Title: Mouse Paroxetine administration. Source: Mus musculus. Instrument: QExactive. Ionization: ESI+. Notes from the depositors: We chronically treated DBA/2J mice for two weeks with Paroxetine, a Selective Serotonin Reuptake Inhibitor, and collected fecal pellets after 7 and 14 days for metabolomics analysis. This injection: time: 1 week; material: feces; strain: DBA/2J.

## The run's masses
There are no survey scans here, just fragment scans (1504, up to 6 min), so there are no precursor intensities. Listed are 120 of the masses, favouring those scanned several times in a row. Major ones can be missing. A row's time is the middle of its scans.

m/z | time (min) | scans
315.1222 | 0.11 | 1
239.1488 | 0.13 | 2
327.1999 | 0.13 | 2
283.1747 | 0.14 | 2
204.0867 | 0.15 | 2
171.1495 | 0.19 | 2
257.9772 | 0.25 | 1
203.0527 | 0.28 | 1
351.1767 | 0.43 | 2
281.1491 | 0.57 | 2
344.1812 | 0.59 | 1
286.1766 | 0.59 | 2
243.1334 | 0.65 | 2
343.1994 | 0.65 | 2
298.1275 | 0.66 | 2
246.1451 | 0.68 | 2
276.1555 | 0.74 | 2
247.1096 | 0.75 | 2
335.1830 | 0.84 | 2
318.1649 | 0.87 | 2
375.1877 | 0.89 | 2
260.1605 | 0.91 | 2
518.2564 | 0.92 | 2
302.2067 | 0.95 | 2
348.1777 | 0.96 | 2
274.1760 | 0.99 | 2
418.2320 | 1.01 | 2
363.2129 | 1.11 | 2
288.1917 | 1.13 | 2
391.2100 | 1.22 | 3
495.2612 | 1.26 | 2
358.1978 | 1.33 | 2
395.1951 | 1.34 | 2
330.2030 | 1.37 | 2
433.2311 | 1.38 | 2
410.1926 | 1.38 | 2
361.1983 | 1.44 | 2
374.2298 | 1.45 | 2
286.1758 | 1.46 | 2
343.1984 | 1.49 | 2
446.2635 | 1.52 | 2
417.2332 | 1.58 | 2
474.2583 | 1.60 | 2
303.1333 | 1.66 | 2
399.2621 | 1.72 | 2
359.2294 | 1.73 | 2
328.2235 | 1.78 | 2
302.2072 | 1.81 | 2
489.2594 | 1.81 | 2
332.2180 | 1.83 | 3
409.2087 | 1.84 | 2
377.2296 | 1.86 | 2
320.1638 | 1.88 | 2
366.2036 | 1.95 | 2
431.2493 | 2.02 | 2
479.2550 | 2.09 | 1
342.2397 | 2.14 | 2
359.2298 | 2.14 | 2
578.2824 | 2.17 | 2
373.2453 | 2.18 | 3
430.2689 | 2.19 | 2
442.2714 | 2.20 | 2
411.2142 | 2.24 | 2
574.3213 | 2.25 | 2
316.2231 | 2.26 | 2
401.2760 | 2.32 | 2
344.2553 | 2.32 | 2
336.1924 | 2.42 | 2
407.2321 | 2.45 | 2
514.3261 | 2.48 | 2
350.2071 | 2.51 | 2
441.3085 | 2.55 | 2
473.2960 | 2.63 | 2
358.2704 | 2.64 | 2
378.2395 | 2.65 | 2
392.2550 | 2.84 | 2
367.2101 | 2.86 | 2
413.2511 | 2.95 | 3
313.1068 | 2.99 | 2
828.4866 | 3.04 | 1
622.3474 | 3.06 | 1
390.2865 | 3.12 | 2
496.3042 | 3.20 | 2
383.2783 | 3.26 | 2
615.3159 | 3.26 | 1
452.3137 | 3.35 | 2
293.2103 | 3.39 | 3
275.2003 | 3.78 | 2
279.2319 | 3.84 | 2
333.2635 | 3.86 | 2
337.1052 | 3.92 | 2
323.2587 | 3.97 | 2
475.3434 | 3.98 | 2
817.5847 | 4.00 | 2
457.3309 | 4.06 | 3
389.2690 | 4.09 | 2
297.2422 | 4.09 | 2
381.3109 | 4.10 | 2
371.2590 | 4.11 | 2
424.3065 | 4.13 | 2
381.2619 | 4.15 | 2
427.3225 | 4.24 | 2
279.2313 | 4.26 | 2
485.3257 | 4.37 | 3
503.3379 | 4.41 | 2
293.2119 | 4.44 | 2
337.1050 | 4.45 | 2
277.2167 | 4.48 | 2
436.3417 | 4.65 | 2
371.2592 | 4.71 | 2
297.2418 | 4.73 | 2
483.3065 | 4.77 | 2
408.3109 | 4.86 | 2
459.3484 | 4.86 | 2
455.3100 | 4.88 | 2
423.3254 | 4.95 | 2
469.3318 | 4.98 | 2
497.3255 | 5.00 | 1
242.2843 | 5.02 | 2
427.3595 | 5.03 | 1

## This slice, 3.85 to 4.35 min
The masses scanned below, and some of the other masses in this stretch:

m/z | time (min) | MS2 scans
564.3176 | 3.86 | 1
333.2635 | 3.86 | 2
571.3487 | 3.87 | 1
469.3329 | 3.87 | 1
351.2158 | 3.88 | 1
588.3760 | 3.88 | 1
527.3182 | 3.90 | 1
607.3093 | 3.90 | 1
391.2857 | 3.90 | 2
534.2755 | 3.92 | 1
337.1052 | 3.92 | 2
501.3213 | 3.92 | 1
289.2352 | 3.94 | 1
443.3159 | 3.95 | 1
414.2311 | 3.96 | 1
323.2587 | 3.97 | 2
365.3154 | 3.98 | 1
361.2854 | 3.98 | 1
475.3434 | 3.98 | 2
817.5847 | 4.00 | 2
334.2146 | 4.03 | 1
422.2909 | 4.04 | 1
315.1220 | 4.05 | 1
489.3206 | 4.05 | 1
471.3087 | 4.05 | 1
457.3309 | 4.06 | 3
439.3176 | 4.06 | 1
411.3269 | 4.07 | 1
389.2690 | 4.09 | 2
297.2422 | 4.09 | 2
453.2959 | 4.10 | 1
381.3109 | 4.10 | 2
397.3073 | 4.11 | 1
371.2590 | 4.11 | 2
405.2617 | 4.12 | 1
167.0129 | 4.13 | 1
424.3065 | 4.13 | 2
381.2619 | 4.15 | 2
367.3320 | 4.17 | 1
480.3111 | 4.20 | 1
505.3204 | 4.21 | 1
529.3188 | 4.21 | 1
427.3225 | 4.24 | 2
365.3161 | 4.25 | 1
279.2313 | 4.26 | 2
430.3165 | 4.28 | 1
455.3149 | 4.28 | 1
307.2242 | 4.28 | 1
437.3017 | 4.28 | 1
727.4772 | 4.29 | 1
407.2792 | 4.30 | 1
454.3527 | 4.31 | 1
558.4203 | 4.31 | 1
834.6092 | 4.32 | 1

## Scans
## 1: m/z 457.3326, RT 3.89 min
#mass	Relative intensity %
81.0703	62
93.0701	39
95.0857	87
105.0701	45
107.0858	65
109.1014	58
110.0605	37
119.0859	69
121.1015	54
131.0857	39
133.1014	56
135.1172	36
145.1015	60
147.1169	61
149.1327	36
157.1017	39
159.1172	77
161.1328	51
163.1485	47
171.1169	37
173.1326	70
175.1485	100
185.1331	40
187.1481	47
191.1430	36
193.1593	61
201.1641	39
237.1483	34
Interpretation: Small ions: 173.1326 C13H17+, 171.1169 C13H15+, 163.1485 C12H19+, 161.1328 C12H17+, 159.1172 C12H15+, 157.1017 C12H13+, 149.1327 C11H17+, 147.1169 C11H15+, 145.1015 C11H13+, 135.1172 C10H15+, 133.1014 C10H13+, 131.0857 C10H11+, 121.1015 C9H13+, 119.0859 C9H11+, 110.0605 C6H8NO+, 109.1014 C8H13+, 107.0858 C8H11+, 105.0701 C8H9+, 95.0857 C7H11+, 93.0701 C7H9+, 81.0703 C6H9+. Tentative formulas, best first: C30H41N4+, score 0.11.

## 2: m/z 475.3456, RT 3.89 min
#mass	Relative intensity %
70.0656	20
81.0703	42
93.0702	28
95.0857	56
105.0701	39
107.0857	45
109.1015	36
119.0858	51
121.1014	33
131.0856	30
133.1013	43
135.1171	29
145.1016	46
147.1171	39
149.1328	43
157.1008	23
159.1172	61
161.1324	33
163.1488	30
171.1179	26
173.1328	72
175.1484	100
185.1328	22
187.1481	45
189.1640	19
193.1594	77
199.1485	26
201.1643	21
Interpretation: Small ions: 173.1328 C13H17+, 171.1179 C13H15+, 163.1488 C12H19+, 161.1324 C12H17+, 159.1172 C12H15+, 157.1008 C12H13+, 149.1328 C11H17+, 147.1171 C11H15+, 145.1016 C11H13+, 135.1171 C10H15+, 133.1013 C10H13+, 131.0856 C10H11+, 121.1014 C9H13+, 119.0858 C9H11+, 109.1015 C8H13+, 107.0857 C8H11+, 105.0701 C8H9+, 95.0857 C7H11+, 93.0702 C7H9+, 81.0703 C6H9+, 70.0656 C4H8N+.

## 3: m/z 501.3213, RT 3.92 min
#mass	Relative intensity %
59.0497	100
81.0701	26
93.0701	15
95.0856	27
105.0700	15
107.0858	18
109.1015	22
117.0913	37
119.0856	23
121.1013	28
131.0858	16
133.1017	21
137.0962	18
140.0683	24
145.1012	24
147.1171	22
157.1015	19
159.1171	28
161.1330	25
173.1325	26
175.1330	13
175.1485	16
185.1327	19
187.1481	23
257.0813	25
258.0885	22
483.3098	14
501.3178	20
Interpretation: Ion formula C30H45O6+; adduct and structure open.
Annotated peaks: 59.0497: C3H7O+; 81.0701: C6H9+; 93.0701: C7H9+; 95.0856: C7H11+; 105.0700: C8H9+; 107.0858: C8H11+; 109.1015: C8H13+; 117.0913: C6H13O2+; 119.0856: C9H11+; 121.1013: C9H13+; 131.0858: C10H11+; 133.1017: C10H13+; 137.0962: C9H13O+; 145.1012: C11H13+; 147.1171: C11H15+; 157.1015: C12H13+; 159.1171: C12H15+; 161.1330: C12H17+; 173.1325: C13H17+; 175.1330: C9H19O3+; 175.1485: C13H19+; 185.1327: C14H17+; 187.1481: C14H19+; 257.0813: C15H13O4+; 258.0885: C15H14O4+•; 483.3098: C30H43O5+ (loss of H2O); 501.3178: precursor

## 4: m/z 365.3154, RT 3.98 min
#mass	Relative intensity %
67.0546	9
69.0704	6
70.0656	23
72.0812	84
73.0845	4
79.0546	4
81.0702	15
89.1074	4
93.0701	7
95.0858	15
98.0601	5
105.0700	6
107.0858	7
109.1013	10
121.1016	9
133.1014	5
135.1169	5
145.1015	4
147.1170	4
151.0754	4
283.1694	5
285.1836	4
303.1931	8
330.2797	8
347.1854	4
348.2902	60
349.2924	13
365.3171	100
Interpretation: Ion formula C22H41N2O2+; adduct and structure open.
Annotated peaks: 67.0546: C5H7+; 69.0704: C5H9+; 70.0656: C4H8N+; 72.0812: C4H10N+; 79.0546: C6H7+; 81.0702: C6H9+; 89.1074: C4H13N2+; 93.0701: C7H9+; 95.0858: C7H11+; 98.0601: C5H8NO+; 105.0700: C8H9+; 107.0858: C8H11+; 109.1013: C8H13+; 121.1016: C9H13+; 133.1014: C10H13+; 135.1169: C10H15+; 145.1015: C11H13+; 147.1170: C11H15+; 151.0754: C9H11O2+; 330.2797: C22H36NO+ (loss of H2O + NH3); 348.2902: C22H38NO2+ (loss of NH3); 365.3171: precursor

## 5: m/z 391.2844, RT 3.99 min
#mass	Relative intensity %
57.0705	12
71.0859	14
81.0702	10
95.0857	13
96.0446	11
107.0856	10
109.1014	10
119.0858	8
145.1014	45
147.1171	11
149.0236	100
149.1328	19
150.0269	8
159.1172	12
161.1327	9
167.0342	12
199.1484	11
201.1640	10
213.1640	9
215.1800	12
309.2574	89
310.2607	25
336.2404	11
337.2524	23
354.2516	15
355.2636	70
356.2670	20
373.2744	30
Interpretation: Ion formula C24H39O4+; adduct and structure open. Class: Steroids and steroid derivatives.
Annotated peaks: 57.0705: C4H9+; 71.0859: C5H11+; 81.0702: C6H9+; 95.0857: C7H11+; 107.0856: C8H11+; 109.1014: C8H13+; 119.0858: C9H11+; 145.1014: C11H13+; 147.1171: C11H15+; 149.0236: C8H5O3+; 149.1328: C11H17+; 159.1172: C12H15+; 161.1327: C12H17+; 167.0342: C8H7O4+; 199.1484: C15H19+; 201.1640: C15H21+; 213.1640: C16H21+; 215.1800: C16H23+; 309.2574: C23H33+; 337.2524: C24H33O+ (loss of 3 H2O); 355.2636: C24H35O2+ (loss of 2 H2O); 373.2744: C24H37O3+ (loss of H2O)

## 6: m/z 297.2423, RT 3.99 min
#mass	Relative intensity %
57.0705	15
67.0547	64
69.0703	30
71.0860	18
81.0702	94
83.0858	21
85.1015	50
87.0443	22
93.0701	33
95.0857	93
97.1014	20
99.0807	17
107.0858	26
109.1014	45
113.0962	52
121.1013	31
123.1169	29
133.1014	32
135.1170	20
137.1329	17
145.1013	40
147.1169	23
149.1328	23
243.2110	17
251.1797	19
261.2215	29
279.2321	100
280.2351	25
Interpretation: A weak lead: FA 18:1;O2, C18H34O4, [M+H-H2O]+.
Annotated peaks: 57.0705: C4H9+; 67.0547: C5H7+; 69.0703: C5H9+; 71.0860: C5H11+; 81.0702: C6H9+; 83.0858: C6H11+; 85.1015: C6H13+; 87.0443: C4H7O2+; 93.0701: C7H9+; 95.0857: C7H11+; 97.1014: C7H13+; 99.0807: C6H11O+; 107.0858: C8H11+; 109.1014: C8H13+; 113.0962: C7H13O+; 121.1013: C9H13+; 123.1169: C9H15+; 133.1014: C10H13+; 135.1170: C10H15+; 137.1329: C10H17+; 145.1013: C11H13+; 147.1169: C11H15+; 149.1328: C11H17+; 243.2110: C18H27+ (loss of 3 H2O); 261.2215: C18H29O+ (loss of 2 H2O); 279.2321: C18H31O2+ (loss of H2O)

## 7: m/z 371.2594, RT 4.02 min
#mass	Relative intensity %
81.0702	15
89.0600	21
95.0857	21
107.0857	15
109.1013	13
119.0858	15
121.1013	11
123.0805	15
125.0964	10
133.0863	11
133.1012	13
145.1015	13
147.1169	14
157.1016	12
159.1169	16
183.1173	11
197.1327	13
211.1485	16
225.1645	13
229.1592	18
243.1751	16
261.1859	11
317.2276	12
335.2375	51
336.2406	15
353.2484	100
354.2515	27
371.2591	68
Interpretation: Likely formula C24H38O5 ([M+H-2H2O]+, ion C24H35O3+).
Annotated peaks: 81.0702: C6H9+; 95.0857: C7H11+; 107.0857: C8H11+; 109.1013: C8H13+; 119.0858: C9H11+; 121.1013: C9H13+; 123.0805: C8H11O+; 125.0964: C8H13O+; 133.1012: C10H13+; 145.1015: C11H13+; 147.1169: C11H15+; 157.1016: C12H13+; 159.1169: C12H15+; 183.1173: C14H15+; 197.1327: C15H17+; 211.1485: C16H19+; 225.1645: C17H21+; 229.1592: C16H21O+; 243.1751: C17H23O+; 261.1859: C17H25O2+; 317.2276: C24H29+ (loss of 3 H2O); 335.2375: C24H31O+ (loss of 2 H2O); 353.2484: C24H33O2+ (loss of H2O); 371.2591: precursor
Possible structures for C24H38O5 [M+H-2H2O]+ (probability): CC(CCC(=O)O)C1CCC2C3C(=CC(O)C12C)C1(C)CCC(O)CC1CC3O, p=0.12; CC(CCC(=O)O)C1CCC2C3C(=O)C(O)C4CC(O)CCC4(C)C3CCC12C, p=0.10; CC(CCC(=O)O)C1CCC2C3C(O)C=C4CC(O)CCC4(C)C3C(O)CC12C, p=0.03; none of these, p=0.75

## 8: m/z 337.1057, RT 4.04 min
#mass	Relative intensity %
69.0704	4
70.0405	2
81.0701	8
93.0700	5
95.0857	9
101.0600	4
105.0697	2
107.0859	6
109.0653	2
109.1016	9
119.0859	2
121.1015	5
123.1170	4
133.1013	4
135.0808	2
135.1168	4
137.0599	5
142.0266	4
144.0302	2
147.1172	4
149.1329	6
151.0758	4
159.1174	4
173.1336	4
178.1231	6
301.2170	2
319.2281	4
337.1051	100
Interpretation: [M+Na]+ of C18H18O5, probably Diethylene glycol dibenzoate, O=C(OCCOCCOC(=O)c1ccccc1)c1ccccc1. This ion alone may not settle the call.
Annotated peaks: 69.0704: C5H9+; 81.0701: C6H9+; 93.0700: C7H9+; 95.0857: C7H11+; 101.0600: C5H9O2+; 105.0697: C8H9+; 107.0859: C8H11+; 109.0653: C7H9O+; 109.1016: C8H13+; 119.0859: C9H11+; 121.1015: C9H13+; 133.1013: C10H13+; 135.0808: C9H11O+; 135.1168: C10H15+; 137.0599: C8H9O2+ (piece *COC(=O)c1ccccc1); 142.0266: C6H6O4+•; 147.1172: C11H15+; 151.0758: C9H11O2+ (piece *CCOC(=O)c1ccccc1); 159.1174: C12H15+; 337.1051: precursor

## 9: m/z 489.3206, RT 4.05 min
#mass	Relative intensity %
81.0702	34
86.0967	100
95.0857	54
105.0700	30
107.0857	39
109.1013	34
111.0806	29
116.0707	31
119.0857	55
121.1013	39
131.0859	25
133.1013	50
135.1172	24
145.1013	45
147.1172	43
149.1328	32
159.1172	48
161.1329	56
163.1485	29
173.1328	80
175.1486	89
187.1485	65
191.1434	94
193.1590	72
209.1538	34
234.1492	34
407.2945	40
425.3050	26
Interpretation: Precursor loses CH2O2 + H2O to 425.3050. Small ions: 173.1328 C13H17+, 163.1485 C12H19+, 161.1329 C12H17+, 159.1172 C12H15+, 149.1328 C11H17+, 147.1172 C11H15+, 145.1013 C11H13+, 135.1172 C10H15+, 133.1013 C10H13+, 131.0859 C10H11+, 121.1013 C9H13+, 119.0857 C9H11+, 116.0707 C5H10NO2+, 109.1013 C8H13+, 107.0857 C8H11+, 105.0700 C8H9+, 95.0857 C7H11+, 86.0967 C5H12N+, 81.0702 C6H9+.

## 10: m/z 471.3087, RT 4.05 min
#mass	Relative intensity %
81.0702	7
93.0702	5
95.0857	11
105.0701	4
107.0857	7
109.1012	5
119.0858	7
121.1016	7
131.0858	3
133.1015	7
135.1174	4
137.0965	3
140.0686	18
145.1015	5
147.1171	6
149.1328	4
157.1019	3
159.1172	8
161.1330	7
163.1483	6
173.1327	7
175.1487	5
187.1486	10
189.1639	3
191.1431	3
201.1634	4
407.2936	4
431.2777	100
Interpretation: Likely formula C29H42O5 ([M+H]+, ion C29H43O5+).
Annotated peaks: 81.0702: C6H9+; 93.0702: C7H9+; 95.0857: C7H11+; 107.0857: C8H11+; 109.1012: C8H13+; 119.0858: C9H11+; 121.1016: C9H13+; 133.1015: C10H13+; 145.1015: C11H13+; 147.1171: C11H15+; 149.1328: C11H17+; 159.1172: C12H15+; 161.1330: C12H17+; 163.1483: C12H19+; 173.1327: C13H17+; 175.1487: C13H19+; 187.1486: C14H19+; 201.1634: C15H21+; 407.2936: C28H39O2+ (loss of CH2O2 + H2O); 431.2777: C26H39O5+ (loss of C3H4)

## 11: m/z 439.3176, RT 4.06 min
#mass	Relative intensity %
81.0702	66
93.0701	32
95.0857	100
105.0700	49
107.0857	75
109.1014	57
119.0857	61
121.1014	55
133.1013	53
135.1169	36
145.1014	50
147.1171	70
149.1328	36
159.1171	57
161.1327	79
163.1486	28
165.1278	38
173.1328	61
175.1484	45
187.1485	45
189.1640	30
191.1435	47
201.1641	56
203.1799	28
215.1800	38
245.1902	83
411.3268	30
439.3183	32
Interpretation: Ion formula C24H43N2O5+; adduct and structure open. This ion alone may not settle the call.
Annotated peaks: 81.0702: C6H9+; 93.0701: C7H9+; 95.0857: C7H11+; 105.0700: C8H9+; 107.0857: C8H11+; 109.1014: C8H13+; 119.0857: C9H11+; 121.1014: C9H13+; 133.1013: C10H13+; 135.1169: C10H15+; 145.1014: C11H13+; 147.1171: C11H15+; 149.1328: C11H17+; 159.1171: C12H15+; 161.1327: C12H17+; 163.1486: C12H19+; 165.1278: C11H17O+; 173.1328: C13H17+; 175.1484: C13H19+; 187.1485: C14H19+; 189.1640: C14H21+; 191.1435: C13H19O+; 201.1641: C15H21+; 203.1799: C15H23+; 215.1800: C16H23+; 245.1902: C17H25O+; 439.3183: precursor

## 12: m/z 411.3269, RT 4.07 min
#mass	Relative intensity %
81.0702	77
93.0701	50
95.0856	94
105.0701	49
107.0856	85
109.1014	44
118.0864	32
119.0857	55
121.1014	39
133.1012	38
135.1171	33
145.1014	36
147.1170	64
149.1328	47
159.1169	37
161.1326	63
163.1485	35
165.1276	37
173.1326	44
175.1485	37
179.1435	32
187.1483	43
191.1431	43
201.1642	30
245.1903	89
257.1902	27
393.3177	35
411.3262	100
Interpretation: Ion formula C28H43O2+; adduct and structure open.
Annotated peaks: 81.0702: C6H9+; 93.0701: C7H9+; 95.0856: C7H11+; 105.0701: C8H9+; 107.0856: C8H11+; 109.1014: C8H13+; 119.0857: C9H11+; 121.1014: C9H13+; 133.1012: C10H13+; 135.1171: C10H15+; 145.1014: C11H13+; 147.1170: C11H15+; 149.1328: C11H17+; 159.1169: C12H15+; 161.1326: C12H17+; 163.1485: C12H19+; 165.1276: C11H17O+; 173.1326: C13H17+; 175.1485: C13H19+; 179.1435: C12H19O+; 187.1483: C14H19+; 191.1431: C13H19O+; 201.1642: C15H21+; 245.1903: C17H25O+; 257.1902: C18H25O+; 393.3177: C28H41O+ (loss of H2O); 411.3262: precursor

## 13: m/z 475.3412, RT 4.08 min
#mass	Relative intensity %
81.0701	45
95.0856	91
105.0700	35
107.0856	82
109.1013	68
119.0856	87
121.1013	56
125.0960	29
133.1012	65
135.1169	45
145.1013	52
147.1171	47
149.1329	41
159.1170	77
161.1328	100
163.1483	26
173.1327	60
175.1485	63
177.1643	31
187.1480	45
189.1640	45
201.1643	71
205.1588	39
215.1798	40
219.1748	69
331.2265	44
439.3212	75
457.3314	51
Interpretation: Ion formula C29H47O5+; adduct and structure open.
Annotated peaks: 81.0701: C6H9+; 95.0856: C7H11+; 105.0700: C8H9+; 107.0856: C8H11+; 109.1013: C8H13+; 119.0856: C9H11+; 121.1013: C9H13+; 125.0960: C8H13O+; 133.1012: C10H13+; 135.1169: C10H15+; 145.1013: C11H13+; 147.1171: C11H15+; 149.1329: C11H17+; 159.1170: C12H15+; 161.1328: C12H17+; 163.1483: C12H19+; 173.1327: C13H17+; 175.1485: C13H19+; 177.1643: C13H21+; 187.1480: C14H19+; 189.1640: C14H21+; 201.1643: C15H21+; 205.1588: C14H21O+; 215.1798: C16H23+; 219.1748: C15H23O+; 331.2265: C21H31O3+; 439.3212: C29H43O3+ (loss of 2 H2O); 457.3314: C29H45O4+ (loss of H2O)

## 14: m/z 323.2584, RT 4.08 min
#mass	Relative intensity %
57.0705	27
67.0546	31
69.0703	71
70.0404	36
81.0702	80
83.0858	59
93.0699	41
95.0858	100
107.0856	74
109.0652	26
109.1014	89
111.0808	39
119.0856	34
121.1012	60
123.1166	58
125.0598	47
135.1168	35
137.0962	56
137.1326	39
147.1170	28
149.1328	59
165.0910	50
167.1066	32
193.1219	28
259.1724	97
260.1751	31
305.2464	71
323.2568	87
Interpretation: Ion formula C20H35O3+; adduct and structure open.
Annotated peaks: 57.0705: C4H9+; 67.0546: C5H7+; 69.0703: C5H9+; 81.0702: C6H9+; 83.0858: C6H11+; 93.0699: C7H9+; 95.0858: C7H11+; 107.0856: C8H11+; 109.0652: C7H9O+; 109.1014: C8H13+; 111.0808: C7H11O+; 119.0856: C9H11+; 121.1012: C9H13+; 123.1166: C9H15+; 125.0598: C7H9O2+; 135.1168: C10H15+; 137.0962: C9H13O+; 137.1326: C10H17+; 147.1170: C11H15+; 149.1328: C11H17+; 165.0910: C10H13O2+; 167.1066: C10H15O2+; 193.1219: C12H17O2+; 305.2464: C20H33O2+ (loss of H2O); 323.2568: precursor

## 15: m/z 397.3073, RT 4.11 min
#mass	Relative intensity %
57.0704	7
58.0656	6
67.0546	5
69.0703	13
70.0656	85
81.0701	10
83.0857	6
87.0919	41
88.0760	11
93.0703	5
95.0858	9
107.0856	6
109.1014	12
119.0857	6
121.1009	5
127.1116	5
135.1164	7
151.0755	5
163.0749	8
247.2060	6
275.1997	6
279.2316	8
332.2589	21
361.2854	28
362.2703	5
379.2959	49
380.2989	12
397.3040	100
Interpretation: Ion formula probably C22H41N2O4+.
Annotated peaks: 57.0704: C4H9+; 58.0656: C3H8N+; 67.0546: C5H7+; 69.0703: C5H9+; 70.0656: C4H8N+; 81.0701: C6H9+; 83.0857: C6H11+; 87.0919: C4H11N2+; 88.0760: C4H10NO+; 93.0703: C7H9+; 95.0858: C7H11+; 107.0856: C8H11+; 109.1014: C8H13+; 119.0857: C9H11+; 121.1009: C9H13+; 127.1116: C8H15O+; 135.1164: C10H15+; 151.0755: C9H11O2+; 163.0749: C10H11O2+; 247.2060: C17H27O+; 279.2316: C18H31O2+; 332.2589: C21H34NO2+; 361.2854: C22H37N2O2+ (loss of 2 H2O); 362.2703: C22H36NO3+ (loss of H2O + NH3); 379.2959: C22H39N2O3+ (loss of H2O); 397.3040: precursor

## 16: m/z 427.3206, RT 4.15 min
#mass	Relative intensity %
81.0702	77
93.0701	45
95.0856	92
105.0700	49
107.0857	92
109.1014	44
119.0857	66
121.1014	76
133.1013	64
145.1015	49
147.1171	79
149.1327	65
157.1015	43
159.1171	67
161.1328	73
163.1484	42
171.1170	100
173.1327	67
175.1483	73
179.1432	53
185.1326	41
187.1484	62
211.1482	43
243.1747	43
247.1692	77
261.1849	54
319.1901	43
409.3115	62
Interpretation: Ion formula C28H43O3+; adduct and structure open.
Annotated peaks: 81.0702: C6H9+; 93.0701: C7H9+; 95.0856: C7H11+; 105.0700: C8H9+; 107.0857: C8H11+; 109.1014: C8H13+; 119.0857: C9H11+; 121.1014: C9H13+; 133.1013: C10H13+; 145.1015: C11H13+; 147.1171: C11H15+; 149.1327: C11H17+; 157.1015: C12H13+; 159.1171: C12H15+; 161.1328: C12H17+; 163.1484: C12H19+; 171.1170: C13H15+; 173.1327: C13H17+; 175.1483: C13H19+; 179.1432: C12H19O+; 185.1326: C14H17+; 187.1484: C14H19+; 211.1482: C16H19+; 243.1747: C17H23O+; 247.1692: C16H23O2+; 261.1849: C17H25O2+; 409.3115: C28H41O2+ (loss of H2O)

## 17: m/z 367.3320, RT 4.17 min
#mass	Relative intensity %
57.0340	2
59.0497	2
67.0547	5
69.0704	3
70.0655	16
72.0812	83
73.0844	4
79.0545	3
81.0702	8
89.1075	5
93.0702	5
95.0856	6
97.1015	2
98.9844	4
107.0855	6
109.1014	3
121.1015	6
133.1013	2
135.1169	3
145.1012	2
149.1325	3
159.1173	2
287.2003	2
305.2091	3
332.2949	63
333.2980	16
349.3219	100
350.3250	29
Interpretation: Ion formula C22H43N2O2+; adduct and structure open.
Annotated peaks: 67.0547: C5H7+; 70.0655: C4H8N+; 72.0812: C4H10N+; 81.0702: C6H9+; 89.1075: C4H13N2+; 93.0702: C7H9+; 95.0856: C7H11+; 107.0855: C8H11+; 121.1015: C9H13+; 332.2949: C22H38NO+ (loss of H2O + NH3); 349.3219: C22H41N2O+ (loss of H2O)

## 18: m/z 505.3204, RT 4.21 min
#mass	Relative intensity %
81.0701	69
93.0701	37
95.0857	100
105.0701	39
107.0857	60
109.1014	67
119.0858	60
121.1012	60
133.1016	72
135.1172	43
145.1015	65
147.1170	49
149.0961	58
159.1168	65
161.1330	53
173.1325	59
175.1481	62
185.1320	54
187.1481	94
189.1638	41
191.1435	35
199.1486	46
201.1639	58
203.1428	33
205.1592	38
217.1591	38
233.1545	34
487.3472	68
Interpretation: Small ions: 173.1325 C13H17+, 161.1330 C12H17+, 159.1168 C12H15+, 147.1170 C11H15+, 145.1015 C11H13+, 135.1172 C10H15+, 133.1016 C10H13+, 121.1012 C9H13+, 119.0858 C9H11+, 109.1014 C8H13+, 107.0857 C8H11+, 105.0701 C8H9+, 95.0857 C7H11+, 93.0701 C7H9+, 81.0701 C6H9+.

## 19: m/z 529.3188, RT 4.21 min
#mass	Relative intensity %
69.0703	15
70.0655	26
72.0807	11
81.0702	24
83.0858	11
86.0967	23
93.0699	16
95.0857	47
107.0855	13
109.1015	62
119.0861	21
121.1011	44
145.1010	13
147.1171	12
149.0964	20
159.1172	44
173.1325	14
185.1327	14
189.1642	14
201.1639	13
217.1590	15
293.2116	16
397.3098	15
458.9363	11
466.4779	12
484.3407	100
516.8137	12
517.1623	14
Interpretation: Small ions: 173.1325 C13H17+, 159.1172 C12H15+, 149.0964 C10H13O+, 147.1171 C11H15+, 145.1010 C11H13+, 121.1011 C9H13+, 119.0861 C9H11+, 109.1015 C8H13+, 107.0855 C8H11+, 95.0857 C7H11+, 93.0699 C7H9+, 86.0967 C5H12N+, 83.0858 C6H11+, 81.0702 C6H9+, 72.0807 C4H10N+, 70.0655 C4H8N+, 69.0703 C5H9+.

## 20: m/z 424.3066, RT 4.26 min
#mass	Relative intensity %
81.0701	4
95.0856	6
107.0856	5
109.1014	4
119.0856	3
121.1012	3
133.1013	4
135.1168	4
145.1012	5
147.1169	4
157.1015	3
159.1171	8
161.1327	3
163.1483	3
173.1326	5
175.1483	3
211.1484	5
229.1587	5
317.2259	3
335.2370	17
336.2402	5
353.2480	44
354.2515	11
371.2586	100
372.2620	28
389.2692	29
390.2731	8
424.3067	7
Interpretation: This mass peaks at the same time as that of scan 7, and the two masses fit one molecule, C24H38O5, as [M+H-2H2O]+ there and [M+NH4]+ here. [M+NH4]+ of C24H38O5; probably 3-Dehydrocholic acid, CC(CCC(=O)O)C1CCC2C3C(O)CC4CC(=O)CCC4(C)C3CC(O)C12C or a near isomer.
Annotated peaks: 81.0701: C6H9+; 95.0856: C7H11+; 107.0856: C8H11+; 145.1012: C11H13+; 147.1169: C11H15+; 159.1171: C12H15+; 173.1326: C13H17+; 211.1484: C16H19+; 229.1587: C16H21O+; 335.2370: C24H31O+; 353.2480: C24H33O2+; 371.2586: C24H35O3+ (loss of 2 H2O + NH3); 389.2692: C24H37O4+ (loss of H2O + NH3); 424.3067: precursor
Possible structures for C24H38O5 [M+NH4]+ (probability): 3-Dehydrocholic acid, CC(CCC(=O)O)C1CCC2C3C(O)CC4CC(=O)CCC4(C)C3CC(O)C12C, p=0.19; none of these, p=0.81

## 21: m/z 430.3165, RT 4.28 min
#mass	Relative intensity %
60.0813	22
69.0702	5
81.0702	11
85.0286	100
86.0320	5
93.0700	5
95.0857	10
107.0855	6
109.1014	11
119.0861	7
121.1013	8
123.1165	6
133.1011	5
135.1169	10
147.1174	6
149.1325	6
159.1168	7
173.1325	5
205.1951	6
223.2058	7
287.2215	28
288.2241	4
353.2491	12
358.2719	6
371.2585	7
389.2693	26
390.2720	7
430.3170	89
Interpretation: CAR 16:1;O2, C23H43NO6, [M+H]+; acylcarnitine by its class-specific fragments.
Annotated peaks: 60.0813: C3H10N+; 69.0702: C5H9+; 81.0702: C6H9+; 85.0286: C4H5O2+; 93.0700: C7H9+; 95.0857: C7H11+; 107.0855: C8H11+; 109.1014: C8H13+; 119.0861: C9H11+; 121.1013: C9H13+; 123.1165: C9H15+; 133.1011: C10H13+; 135.1169: C10H15+; 147.1174: C11H15+; 149.1325: C11H17+; 159.1168: C12H15+; 173.1325: C13H17+; 205.1951: C15H25+; 223.2058: C15H27O+; 287.2215: C16H31O4+; 430.3170: precursor

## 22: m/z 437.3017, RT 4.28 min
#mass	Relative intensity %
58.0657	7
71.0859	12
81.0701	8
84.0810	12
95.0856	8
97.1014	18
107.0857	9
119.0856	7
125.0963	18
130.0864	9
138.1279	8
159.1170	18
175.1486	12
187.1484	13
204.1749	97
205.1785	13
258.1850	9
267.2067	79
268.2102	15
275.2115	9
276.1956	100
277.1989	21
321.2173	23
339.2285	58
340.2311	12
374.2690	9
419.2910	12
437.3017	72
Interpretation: Ion formula probably C24H41N2O5+.
Annotated peaks: 58.0657: C3H8N+; 71.0859: C5H11+; 81.0701: C6H9+; 84.0810: C5H10N+; 95.0856: C7H11+; 97.1014: C7H13+; 107.0857: C8H11+; 119.0856: C9H11+; 125.0963: C8H13O+; 130.0864: C6H12NO2+; 138.1279: C9H16N+; 159.1170: C12H15+; 175.1486: C13H19+; 187.1484: C14H19+; 204.1749: C14H22N+; 258.1850: C17H24NO+; 267.2067: C15H27N2O2+; 275.2115: C17H27N2O+; 276.1956: C17H26NO2+; 321.2173: C18H29N2O3+; 339.2285: C18H31N2O4+ (loss of C6H10O); 374.2690: C23H36NO3+ (loss of CH5NO2); 419.2910: C24H39N2O4+ (loss of H2O); 437.3017: precursor

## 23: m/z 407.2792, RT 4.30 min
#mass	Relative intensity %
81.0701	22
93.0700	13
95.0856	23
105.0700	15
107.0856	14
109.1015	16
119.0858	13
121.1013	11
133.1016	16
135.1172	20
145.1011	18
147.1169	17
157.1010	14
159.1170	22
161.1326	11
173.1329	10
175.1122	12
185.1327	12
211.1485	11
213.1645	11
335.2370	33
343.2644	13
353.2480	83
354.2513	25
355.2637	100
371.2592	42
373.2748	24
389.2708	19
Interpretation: Ion formula C24H39O5+; adduct and structure open.
Annotated peaks: 81.0701: C6H9+; 93.0700: C7H9+; 95.0856: C7H11+; 105.0700: C8H9+; 107.0856: C8H11+; 109.1015: C8H13+; 119.0858: C9H11+; 121.1013: C9H13+; 133.1016: C10H13+; 135.1172: C10H15+; 145.1011: C11H13+; 147.1169: C11H15+; 157.1010: C12H13+; 159.1170: C12H15+; 161.1326: C12H17+; 173.1329: C13H17+; 175.1122: C12H15O+; 185.1327: C14H17+; 211.1485: C16H19+; 213.1645: C16H21+; 335.2370: C24H31O+; 343.2644: C23H35O2+ (loss of CH2O2 + H2O); 353.2480: C24H33O2+ (loss of 3 H2O); 371.2592: C24H35O3+ (loss of 2 H2O); 389.2708: C24H37O4+ (loss of H2O)

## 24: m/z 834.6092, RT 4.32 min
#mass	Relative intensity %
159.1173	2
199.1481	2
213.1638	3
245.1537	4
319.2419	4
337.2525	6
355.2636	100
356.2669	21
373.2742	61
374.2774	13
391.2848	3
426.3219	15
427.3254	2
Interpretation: Ion formula C48H84NO10+; adduct and structure open.
Annotated peaks: 245.1537: C16H21O2+; 337.2525: C24H33O+; 355.2636: C24H35O2+; 373.2742: C24H37O3+; 426.3219: C24H44NO5+

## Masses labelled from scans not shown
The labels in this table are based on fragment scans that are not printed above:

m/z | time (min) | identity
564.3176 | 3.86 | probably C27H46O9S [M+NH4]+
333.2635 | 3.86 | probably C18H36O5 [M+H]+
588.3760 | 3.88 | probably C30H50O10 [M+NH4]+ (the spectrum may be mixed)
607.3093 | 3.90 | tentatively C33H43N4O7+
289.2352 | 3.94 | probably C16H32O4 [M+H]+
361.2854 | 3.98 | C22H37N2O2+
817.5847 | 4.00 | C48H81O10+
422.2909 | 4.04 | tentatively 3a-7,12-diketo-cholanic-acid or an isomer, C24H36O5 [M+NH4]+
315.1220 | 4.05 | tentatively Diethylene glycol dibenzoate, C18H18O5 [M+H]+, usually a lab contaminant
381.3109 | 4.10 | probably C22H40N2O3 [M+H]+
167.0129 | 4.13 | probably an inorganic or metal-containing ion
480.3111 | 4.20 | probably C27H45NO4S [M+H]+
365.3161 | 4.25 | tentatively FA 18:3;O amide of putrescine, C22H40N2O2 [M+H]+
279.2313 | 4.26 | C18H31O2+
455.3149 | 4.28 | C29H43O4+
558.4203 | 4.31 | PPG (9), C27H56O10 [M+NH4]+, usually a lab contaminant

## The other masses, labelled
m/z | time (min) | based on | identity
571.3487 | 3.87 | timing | probably [M+H]+ of the molecule that gives 588.3760 (C30H50O10)
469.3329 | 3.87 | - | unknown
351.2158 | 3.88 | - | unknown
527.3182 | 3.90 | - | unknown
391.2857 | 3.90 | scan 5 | C24H39O4+
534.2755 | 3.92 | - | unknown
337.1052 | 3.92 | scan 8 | likely Diethylene glycol dibenzoate, C18H18O5 [M+Na]+, usually a lab contaminant
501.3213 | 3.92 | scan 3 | C30H45O6+
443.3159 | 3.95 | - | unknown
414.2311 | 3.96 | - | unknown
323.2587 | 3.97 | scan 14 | C20H35O3+
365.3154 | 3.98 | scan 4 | C22H41N2O2+
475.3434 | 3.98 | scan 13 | C29H47O5+
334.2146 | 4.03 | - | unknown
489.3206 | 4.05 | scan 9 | unknown
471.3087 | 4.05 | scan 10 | probably C29H42O5 [M+H]+
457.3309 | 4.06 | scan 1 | unknown
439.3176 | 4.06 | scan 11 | probably C24H43N2O5+
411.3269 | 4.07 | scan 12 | C28H43O2+
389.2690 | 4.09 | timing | probably [M+H-H2O]+ of the molecule that gives 424.3065 (likely 3-Dehydrocholic acid or an isomer)
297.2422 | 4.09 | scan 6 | tentatively FA 18:1;O2, C18H34O4 [M+H-H2O]+
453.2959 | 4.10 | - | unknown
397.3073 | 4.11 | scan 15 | tentatively C22H41N2O4+
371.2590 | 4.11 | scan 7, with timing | probably [M+H-2H2O]+ of the molecule that gives 424.3065 (likely 3-Dehydrocholic acid or an isomer)
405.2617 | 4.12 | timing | probably [M+H]+ of the molecule that gives 422.2909 (tentatively 3a-7,12-diketo-cholanic-acid or an isomer)
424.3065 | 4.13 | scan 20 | likely 3-Dehydrocholic acid or an isomer, C24H38O5 [M+NH4]+
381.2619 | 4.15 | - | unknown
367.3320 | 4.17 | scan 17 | C22H43N2O2+
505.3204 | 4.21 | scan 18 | unknown
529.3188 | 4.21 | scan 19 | unknown
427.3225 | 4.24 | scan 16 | C28H43O3+
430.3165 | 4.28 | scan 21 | CAR 16:1;O2, C23H43NO6 [M+H]+
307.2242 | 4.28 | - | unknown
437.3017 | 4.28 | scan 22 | tentatively C24H41N2O5+
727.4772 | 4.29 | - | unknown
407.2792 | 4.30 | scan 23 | C24H39O5+
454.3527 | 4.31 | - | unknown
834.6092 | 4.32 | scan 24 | C48H84NO10+

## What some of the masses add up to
- At 3.88 min, 2 masses probably come from one molecule, C30H50O10: 588.3760 [M+NH4]+ and 571.3487 [M+H]+.
- At 4.04 min, 2 masses probably come from one molecule, tentatively 3a-7,12-diketo-cholanic-acid or an isomer (C24H36O5): 422.2909 [M+NH4]+ and 405.2617 [M+H]+.
- At 4.13 min, 3 masses probably come from one molecule, likely 3-Dehydrocholic acid or an isomer (C24H38O5): 424.3065 [M+NH4]+, 389.2690 [M+H-H2O]+ and 371.2590 [M+H-2H2O]+.